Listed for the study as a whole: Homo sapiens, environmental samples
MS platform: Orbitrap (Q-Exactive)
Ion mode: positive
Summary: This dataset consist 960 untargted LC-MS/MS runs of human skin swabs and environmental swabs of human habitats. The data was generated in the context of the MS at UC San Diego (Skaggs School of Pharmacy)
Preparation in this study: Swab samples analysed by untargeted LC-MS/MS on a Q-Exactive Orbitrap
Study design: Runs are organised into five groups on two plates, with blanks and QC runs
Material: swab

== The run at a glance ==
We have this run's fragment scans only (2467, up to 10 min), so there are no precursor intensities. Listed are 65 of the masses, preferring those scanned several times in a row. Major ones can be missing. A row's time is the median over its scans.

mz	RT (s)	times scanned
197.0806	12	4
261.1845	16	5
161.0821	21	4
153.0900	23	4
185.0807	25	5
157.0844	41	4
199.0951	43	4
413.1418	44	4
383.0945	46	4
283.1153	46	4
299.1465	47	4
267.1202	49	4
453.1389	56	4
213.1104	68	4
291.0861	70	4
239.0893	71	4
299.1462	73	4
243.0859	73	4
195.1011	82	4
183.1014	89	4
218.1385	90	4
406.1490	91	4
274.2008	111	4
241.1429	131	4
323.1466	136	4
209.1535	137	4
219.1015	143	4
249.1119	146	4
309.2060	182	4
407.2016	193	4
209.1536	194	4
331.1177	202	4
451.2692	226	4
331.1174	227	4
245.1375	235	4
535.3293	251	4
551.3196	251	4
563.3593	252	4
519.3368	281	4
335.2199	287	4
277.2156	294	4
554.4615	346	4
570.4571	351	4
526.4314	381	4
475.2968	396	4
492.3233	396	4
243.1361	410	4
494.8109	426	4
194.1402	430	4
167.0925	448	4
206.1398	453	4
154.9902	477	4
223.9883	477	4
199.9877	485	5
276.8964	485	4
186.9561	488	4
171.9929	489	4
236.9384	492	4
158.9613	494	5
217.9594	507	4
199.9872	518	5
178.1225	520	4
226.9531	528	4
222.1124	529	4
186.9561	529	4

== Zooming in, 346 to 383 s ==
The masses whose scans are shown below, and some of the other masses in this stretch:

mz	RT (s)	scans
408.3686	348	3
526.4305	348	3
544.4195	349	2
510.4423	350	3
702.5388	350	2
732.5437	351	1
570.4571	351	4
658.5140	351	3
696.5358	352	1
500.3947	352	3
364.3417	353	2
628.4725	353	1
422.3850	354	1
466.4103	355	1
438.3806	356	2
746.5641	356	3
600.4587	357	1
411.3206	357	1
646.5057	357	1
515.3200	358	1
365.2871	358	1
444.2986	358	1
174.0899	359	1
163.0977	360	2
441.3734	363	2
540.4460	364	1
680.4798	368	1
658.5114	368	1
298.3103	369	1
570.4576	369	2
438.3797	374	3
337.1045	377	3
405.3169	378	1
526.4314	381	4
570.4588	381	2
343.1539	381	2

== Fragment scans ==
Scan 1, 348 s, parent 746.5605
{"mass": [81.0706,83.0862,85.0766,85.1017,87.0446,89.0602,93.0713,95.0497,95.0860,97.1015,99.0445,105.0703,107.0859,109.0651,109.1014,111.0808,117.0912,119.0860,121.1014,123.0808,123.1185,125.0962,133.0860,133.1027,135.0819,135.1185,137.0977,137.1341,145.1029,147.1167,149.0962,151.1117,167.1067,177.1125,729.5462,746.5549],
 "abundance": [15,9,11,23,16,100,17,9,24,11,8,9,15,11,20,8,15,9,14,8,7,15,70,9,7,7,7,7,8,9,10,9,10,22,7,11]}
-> Tentative composition C37H80NO13+. Confidence 0.58.
Peak formulas, by exact mass:
- m/z 746.5549 C37H80NO13+ precursor
- m/z 177.1125 C8H17O4+
- m/z 167.1067 C10H15O2+
- m/z 151.1117 C10H15O+
- m/z 147.1167 C11H15+
- m/z 119.0860 C9H11+
- m/z 117.0912 C6H13O2+
- m/z 111.0808 C7H11O+
- m/z 109.1014 C8H13+
- m/z 109.0651 C7H9O+
- m/z 107.0859 C8H11+
- m/z 105.0703 C8H9+
- m/z 99.0445 C5H7O2+
- m/z 97.1015 C7H13+
- m/z 95.0860 C7H11+
- m/z 95.0497 C6H7O+
- m/z 89.0602 C4H9O2+
- m/z 87.0446 C4H7O2+
- m/z 85.1017 C6H13+
- m/z 83.0862 C6H11+
- m/z 81.0706 C6H9+
Possible structures for C37H76O13 [M+NH4]+ (probability):
- CCCCCCCCCCCCCOCCOCCOCCOCCOCCOCCOCCOCCOCCOCCOCCOCCO (0.20)
- other (0.80)

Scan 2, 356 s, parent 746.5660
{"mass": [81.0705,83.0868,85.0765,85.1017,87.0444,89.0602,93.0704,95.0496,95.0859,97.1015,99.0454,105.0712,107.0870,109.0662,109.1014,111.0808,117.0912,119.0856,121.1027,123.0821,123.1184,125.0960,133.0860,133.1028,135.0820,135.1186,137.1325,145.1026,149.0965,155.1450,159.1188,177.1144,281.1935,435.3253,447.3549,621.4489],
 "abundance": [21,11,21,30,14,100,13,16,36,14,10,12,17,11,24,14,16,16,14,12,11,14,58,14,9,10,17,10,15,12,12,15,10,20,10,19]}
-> Tentative composition C37H80NO13+. This scan alone may not settle the call. Confidence 0.51.
Peak formulas, by exact mass:
- m/z 177.1144 C11H15NO+•
- m/z 137.1325 C10H17+
- m/z 119.0856 C9H11+
- m/z 117.0912 C6H13O2+
- m/z 111.0808 C7H11O+
- m/z 109.1014 C8H13+
- m/z 97.1015 C7H13+
- m/z 95.0859 C7H11+
- m/z 95.0496 C6H7O+
- m/z 93.0704 C7H9+
- m/z 89.0602 C4H9O2+
- m/z 87.0444 C4H7O2+
- m/z 85.1017 C6H13+
- m/z 81.0705 C6H9+

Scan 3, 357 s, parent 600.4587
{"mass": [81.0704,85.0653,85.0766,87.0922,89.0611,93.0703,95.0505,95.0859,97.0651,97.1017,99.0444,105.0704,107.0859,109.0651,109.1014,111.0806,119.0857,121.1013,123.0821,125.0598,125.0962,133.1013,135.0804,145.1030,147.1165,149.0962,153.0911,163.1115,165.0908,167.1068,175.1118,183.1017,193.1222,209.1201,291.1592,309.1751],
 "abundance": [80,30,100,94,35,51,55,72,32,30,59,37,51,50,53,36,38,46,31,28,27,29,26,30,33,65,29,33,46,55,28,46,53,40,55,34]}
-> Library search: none. Ranked ion formulas (unconfirmed): C32H62N3O7+, score 0.21. Fragments with one fitting formula: 147.1165 C11H15+, 125.0598 C7H9O2+, 119.0857 C9H11+, 111.0806 C7H11O+, 109.1014 C8H13+, 109.0651 C7H9O+, 107.0859 C8H11+, 105.0704 C8H9+, 99.0444 C5H7O2+, 97.1017 C7H13+, 97.0651 C6H9O+, 95.0859 C7H11+, 93.0703 C7H9+, 87.0922 C4H11N2+, 85.0766 C4H9N2+, 85.0653 C5H9O+, 81.0704 C6H9+.

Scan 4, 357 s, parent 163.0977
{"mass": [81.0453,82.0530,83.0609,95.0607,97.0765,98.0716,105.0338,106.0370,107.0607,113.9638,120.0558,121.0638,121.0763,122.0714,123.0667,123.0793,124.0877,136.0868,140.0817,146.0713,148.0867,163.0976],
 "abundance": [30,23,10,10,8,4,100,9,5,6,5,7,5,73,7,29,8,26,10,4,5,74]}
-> The ion is C8H11N4+. Confidence 1.00.
Peak formulas, by exact mass:
- m/z 163.0976 C8H11N4+ precursor
- m/z 146.0713 C8H8N3+ (NH3 lost)
- m/z 136.0868 C7H10N3+ (HCN lost)
- m/z 124.0877 C6H10N3+ (C2HN lost)
- m/z 122.0714 C6H8N3+ (C2H3N lost)
- m/z 121.0763 C7H9N2+ (CH2N2 lost)
- m/z 120.0558 C6H6N3+ (C2H5N lost)
- m/z 107.0607 C6H7N2+ (C2H4N2 lost)
- m/z 98.0716 C4H8N3+ (C4H3N lost)
- m/z 97.0765 C5H9N2+ (C3H2N2 lost)
- m/z 95.0607 C5H7N2+ (C3H4N2 lost)
- m/z 83.0609 C4H7N2+ (C4H4N2 lost)
- m/z 81.0453 C4H5N2+ (C4H6N2 lost)

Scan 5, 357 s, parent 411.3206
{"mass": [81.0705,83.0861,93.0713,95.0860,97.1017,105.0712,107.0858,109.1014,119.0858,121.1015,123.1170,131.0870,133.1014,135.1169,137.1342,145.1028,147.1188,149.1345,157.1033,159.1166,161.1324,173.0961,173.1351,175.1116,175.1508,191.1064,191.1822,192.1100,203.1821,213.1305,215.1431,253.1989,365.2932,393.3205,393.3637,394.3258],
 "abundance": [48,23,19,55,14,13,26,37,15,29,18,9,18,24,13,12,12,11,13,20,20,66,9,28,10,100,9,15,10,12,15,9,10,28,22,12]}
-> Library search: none. Ranked ion formulas (unconfirmed): C23H43N2O4+, score 0.46. Fragments with one fitting formula: 161.1324 C12H17+, 159.1166 C12H15+, 135.1169 C10H15+, 123.1170 C9H15+, 119.0858 C9H11+, 109.1014 C8H13+, 107.0858 C8H11+, 97.1017 C7H13+, 95.0860 C7H11+, 83.0861 C6H11+, 81.0705 C6H9+.

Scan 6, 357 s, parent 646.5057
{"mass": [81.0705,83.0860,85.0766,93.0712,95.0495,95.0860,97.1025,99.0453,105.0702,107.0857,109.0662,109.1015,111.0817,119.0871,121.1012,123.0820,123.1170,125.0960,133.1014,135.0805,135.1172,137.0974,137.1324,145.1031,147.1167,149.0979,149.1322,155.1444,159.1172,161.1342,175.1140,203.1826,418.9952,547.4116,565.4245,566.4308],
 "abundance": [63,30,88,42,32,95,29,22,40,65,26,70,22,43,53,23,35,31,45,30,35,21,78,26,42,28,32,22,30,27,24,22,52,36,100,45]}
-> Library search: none. Formula: undetermined. Fragments with one fitting formula: 159.1172 C12H15+, 149.1322 C11H17+, 147.1167 C11H15+, 137.1324 C10H17+, 135.1172 C10H15+, 123.1170 C9H15+, 109.1015 C8H13+, 107.0857 C8H11+, 105.0702 C8H9+, 95.0860 C7H11+, 95.0495 C6H7O+, 85.0766 C4H9N2+, 83.0860 C6H11+, 81.0705 C6H9+.

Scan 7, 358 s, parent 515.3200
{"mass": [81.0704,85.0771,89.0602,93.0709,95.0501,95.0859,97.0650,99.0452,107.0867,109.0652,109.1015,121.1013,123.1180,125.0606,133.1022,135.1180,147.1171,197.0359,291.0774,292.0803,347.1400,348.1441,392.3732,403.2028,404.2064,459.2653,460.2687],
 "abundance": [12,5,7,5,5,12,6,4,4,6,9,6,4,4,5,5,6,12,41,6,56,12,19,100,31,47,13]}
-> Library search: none. Formula: undetermined. Fragments with one fitting formula: 147.1171 C11H15+, 109.1015 C8H13+, 109.0652 C7H9O+, 97.0650 C6H9O+, 95.0859 C7H11+, 89.0602 C4H9O2+, 81.0704 C6H9+.

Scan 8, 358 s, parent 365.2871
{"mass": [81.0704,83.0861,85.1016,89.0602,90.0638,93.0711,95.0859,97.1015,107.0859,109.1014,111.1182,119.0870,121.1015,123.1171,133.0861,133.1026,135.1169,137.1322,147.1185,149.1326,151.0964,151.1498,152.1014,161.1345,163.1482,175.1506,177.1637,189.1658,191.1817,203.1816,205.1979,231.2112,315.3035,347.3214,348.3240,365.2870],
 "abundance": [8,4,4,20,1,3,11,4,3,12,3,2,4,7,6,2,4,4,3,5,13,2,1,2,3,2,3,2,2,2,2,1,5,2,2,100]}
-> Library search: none. Formula: undetermined. Fragments with one fitting formula: 163.1482 C12H19+, 149.1326 C11H17+, 137.1322 C10H17+, 135.1169 C10H15+, 123.1171 C9H15+, 109.1014 C8H13+, 107.0859 C8H11+, 97.1015 C7H13+, 95.0859 C7H11+, 89.0602 C4H9O2+, 85.1016 C6H13+, 83.0861 C6H11+, 81.0704 C6H9+. Commonly read as 89.0602 (polyethylene glycol unit), though other structures fit.

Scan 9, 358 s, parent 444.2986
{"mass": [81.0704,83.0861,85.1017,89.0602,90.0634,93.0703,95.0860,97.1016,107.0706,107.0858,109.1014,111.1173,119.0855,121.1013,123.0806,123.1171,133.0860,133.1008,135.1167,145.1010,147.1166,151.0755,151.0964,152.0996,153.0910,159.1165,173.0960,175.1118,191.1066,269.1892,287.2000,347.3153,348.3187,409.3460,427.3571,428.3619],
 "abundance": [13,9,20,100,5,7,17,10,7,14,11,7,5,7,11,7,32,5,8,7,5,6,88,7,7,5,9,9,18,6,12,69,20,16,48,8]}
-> Tentatively 2-[2-(2-tetradecoxyethoxy)ethoxy]ethyl hydrogen sulfate, CCCCCCCCCCCCCCOCCOCCOCCOS(=O)(=O)O or a related isomer (C20H42O7S, [M+NH4]+). Confidence 0.57.
Peak formulas, by exact mass:
- m/z 347.3153 C20H43O4+ (H3NO3S lost)
- m/z 191.1066 C12H15O2+
- m/z 175.1118 C12H15O+
- m/z 173.0960 C12H13O+
- m/z 159.1165 C12H15+
- m/z 151.0964 C6H15O4+
- m/z 151.0755 C9H11O2+
- m/z 147.1166 C11H15+
- m/z 145.1010 C11H13+
- m/z 135.1167 C10H15+
- m/z 123.1171 C9H15+
- m/z 119.0855 C9H11+
- m/z 111.1173 C8H15+
- m/z 109.1014 C8H13+
- m/z 107.0858 C8H11+
- m/z 107.0706 C4H11O3+
- m/z 97.1016 C7H13+
- m/z 95.0860 C7H11+
- m/z 93.0703 C7H9+
- m/z 89.0602 C4H9O2+
- m/z 85.1017 C6H13+
- m/z 83.0861 C6H11+
- m/z 81.0704 C6H9+

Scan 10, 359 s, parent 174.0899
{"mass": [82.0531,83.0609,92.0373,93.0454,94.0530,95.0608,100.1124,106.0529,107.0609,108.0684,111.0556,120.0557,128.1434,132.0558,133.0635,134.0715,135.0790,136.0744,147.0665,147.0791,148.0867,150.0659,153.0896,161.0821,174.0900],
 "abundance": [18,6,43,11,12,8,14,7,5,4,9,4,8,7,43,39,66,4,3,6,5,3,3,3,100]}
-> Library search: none. Formula: undetermined. Fragments with one fitting formula: 134.0715 C7H8N3+, 132.0558 C7H6N3+, 120.0557 C6H6N3+, 107.0609 C6H7N2+, 95.0608 C5H7N2+.

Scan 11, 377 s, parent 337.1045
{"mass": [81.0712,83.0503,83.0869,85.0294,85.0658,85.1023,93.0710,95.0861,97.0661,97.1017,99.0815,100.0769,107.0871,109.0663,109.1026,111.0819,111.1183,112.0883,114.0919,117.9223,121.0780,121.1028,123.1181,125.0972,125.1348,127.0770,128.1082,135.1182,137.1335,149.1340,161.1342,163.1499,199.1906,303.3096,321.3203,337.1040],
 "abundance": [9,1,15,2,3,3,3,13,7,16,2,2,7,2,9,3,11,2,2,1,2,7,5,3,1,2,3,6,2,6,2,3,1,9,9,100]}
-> The ion is C18H18NaO5+. Another ion of the same compound would help confirm this.

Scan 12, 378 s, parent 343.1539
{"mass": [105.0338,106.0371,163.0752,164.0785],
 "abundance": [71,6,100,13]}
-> Tentatively Di(propylene glycol) dibenzoate, CC(COCC(C)OC(=O)c1ccccc1)OC(=O)c1ccccc1 (C20H22O5, [M+H]+). Confidence 0.61.
Peak formulas, by exact mass:
- m/z 163.0752 C10H11O2+
- m/z 105.0338 C7H5O+
Possible structures for C20H22O5 [M+H]+ (probability):
- Di(propylene glycol) dibenzoate, CC(COCC(C)OC(=O)c1ccccc1)OC(=O)c1ccccc1 (0.61)
- 2-(2-benzoyloxypropoxy)propyl benzoate, CC(COC(=O)c1ccccc1)OCC(C)OC(=O)c1ccccc1 (0.11)
- 3-(3-benzoyloxypropoxy)propyl benzoate, O=C(OCCCOCCCOC(=O)c1ccccc1)c1ccccc1 (0.10)
- 2-(1-benzoyloxypropan-2-yloxy)propyl benzoate, CC(COC(=O)c1ccccc1)OC(C)COC(=O)c1ccccc1 (0.09)
- other (0.09)

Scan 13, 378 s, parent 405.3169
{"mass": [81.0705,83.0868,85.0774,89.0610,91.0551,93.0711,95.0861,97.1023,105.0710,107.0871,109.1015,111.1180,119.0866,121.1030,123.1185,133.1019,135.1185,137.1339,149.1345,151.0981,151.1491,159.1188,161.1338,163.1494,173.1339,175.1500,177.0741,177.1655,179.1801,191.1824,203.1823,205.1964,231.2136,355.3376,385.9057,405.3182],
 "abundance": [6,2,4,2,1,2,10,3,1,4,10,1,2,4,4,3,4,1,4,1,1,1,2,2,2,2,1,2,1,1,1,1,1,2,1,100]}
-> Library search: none. Formula: undetermined. Fragments with one fitting formula: 151.0981 C7H11N4+, 109.1015 C8H13+, 95.0861 C7H11+, 81.0705 C6H9+.

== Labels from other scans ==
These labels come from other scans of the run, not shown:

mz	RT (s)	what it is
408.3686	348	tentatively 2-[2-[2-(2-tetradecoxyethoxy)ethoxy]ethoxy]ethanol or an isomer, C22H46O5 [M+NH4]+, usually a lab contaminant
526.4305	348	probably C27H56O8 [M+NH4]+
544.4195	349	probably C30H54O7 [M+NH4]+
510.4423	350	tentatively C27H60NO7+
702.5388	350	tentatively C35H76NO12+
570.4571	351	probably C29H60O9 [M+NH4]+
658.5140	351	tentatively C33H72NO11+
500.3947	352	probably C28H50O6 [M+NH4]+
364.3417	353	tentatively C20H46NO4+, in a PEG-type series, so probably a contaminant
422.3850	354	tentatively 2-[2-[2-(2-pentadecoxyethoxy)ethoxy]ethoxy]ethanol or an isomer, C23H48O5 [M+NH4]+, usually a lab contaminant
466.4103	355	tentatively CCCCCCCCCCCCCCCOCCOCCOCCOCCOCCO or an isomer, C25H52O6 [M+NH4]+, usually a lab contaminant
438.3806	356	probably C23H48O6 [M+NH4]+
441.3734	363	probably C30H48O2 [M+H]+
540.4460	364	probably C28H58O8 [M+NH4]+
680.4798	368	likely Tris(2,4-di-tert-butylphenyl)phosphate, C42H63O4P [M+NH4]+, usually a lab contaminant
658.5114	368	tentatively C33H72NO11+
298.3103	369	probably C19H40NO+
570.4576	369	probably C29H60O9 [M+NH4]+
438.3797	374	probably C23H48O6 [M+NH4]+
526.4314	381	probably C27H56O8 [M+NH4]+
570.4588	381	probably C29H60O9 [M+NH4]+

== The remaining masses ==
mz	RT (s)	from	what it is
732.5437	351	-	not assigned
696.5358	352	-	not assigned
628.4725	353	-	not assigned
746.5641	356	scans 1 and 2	tentatively C37H80NO13+
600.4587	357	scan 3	not assigned
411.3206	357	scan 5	not assigned
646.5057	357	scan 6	not assigned
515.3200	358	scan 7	not assigned
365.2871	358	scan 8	not assigned
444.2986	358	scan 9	tentatively 2-[2-(2-tetradecoxyethoxy)ethoxy]ethyl hydrogen sulfate or an isomer, C20H42O7S [M+NH4]+, usually a lab contaminant
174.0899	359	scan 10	not assigned
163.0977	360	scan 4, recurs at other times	C8H11N4+ (perhaps background, or a peak's tail)
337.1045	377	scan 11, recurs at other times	probably C18H18NaO5+ (perhaps background, or a peak's tail)
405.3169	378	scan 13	not assigned
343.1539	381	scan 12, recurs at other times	tentatively Di(propylene glycol) dibenzoate, C20H22O5 [M+H]+, usually a lab contaminant (perhaps background, or a peak's tail)